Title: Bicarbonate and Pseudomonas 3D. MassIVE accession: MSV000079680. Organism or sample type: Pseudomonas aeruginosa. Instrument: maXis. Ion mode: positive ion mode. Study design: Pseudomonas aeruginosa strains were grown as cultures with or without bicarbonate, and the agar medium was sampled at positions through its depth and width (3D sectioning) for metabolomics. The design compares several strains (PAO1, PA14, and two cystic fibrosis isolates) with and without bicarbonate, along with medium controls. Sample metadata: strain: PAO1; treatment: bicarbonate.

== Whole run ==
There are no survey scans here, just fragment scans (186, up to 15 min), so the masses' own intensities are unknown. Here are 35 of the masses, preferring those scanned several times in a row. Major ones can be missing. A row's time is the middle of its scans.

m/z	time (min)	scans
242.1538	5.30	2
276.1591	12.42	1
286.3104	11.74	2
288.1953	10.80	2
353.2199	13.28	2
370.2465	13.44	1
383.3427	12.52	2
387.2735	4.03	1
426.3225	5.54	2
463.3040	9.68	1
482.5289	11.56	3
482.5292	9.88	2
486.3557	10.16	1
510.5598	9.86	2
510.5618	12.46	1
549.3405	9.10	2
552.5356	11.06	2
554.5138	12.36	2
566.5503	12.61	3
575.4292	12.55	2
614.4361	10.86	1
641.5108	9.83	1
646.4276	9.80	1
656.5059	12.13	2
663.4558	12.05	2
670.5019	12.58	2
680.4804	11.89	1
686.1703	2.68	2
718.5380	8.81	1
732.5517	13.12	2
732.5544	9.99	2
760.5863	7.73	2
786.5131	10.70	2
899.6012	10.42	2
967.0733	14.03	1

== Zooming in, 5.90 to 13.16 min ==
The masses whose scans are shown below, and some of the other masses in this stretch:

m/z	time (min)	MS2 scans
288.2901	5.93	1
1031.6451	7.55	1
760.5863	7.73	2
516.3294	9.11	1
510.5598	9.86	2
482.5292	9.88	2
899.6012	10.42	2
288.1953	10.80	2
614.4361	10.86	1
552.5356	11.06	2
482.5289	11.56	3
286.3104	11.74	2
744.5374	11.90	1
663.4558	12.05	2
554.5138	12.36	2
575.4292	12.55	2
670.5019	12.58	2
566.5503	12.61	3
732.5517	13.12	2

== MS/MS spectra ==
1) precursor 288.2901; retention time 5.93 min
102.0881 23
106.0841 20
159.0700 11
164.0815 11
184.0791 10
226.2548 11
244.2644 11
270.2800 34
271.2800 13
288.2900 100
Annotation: Composition C17H38NO2+; not identified further.

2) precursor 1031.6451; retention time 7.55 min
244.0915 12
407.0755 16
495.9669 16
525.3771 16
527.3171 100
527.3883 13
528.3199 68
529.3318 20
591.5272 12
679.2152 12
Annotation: Best ion formula, uncertain: C52H96NaO18+. A better scan would help confirm this. Some main peaks are unassigned, so the spectrum may be mixed.

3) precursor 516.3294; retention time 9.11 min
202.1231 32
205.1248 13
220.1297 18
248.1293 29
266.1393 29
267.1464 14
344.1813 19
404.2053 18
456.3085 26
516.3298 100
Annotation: Neutral losses: C2H4O2 to 456.3085. Tentative formulas, best first: C28H47NNaO6+, score 0.13. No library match.

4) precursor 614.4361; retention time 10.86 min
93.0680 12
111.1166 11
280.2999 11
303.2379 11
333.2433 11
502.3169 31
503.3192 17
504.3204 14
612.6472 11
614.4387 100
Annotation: Small ions: 111.1166 C8H15+. No formula scored well. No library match.

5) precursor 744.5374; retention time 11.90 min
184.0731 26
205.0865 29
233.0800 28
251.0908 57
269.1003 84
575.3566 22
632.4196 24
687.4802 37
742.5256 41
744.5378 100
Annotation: Tentative formulas, best first: C44H74NO8+, score 0.09. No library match.

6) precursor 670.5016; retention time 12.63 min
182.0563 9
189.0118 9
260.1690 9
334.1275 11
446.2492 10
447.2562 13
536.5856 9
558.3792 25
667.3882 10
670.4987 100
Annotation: Tentative formulas, best first: C34H73NO9P+, score 0.12. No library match.

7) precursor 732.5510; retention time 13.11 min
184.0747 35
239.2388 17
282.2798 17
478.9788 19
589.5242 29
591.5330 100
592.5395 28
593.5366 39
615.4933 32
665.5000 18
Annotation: Best ion formula, uncertain: C40H79NO8P+.

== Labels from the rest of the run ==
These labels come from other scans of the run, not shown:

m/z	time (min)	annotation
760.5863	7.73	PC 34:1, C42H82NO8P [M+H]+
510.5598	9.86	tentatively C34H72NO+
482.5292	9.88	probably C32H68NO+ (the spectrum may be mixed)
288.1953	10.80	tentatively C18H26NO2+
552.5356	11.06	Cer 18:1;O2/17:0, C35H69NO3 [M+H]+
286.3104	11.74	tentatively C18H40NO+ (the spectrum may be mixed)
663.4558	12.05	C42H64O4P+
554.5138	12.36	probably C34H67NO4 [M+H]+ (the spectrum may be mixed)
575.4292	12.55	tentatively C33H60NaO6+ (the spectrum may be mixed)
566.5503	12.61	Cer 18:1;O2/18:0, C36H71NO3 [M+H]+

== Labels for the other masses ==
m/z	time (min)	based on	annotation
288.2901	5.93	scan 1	probably C17H38NO2+
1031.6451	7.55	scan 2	tentatively C52H96NaO18+ (the spectrum may be mixed)
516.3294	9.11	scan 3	no label
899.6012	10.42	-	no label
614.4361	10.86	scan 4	no label
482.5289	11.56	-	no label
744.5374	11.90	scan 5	no label
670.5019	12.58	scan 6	no label
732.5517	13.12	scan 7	tentatively C40H79NO8P+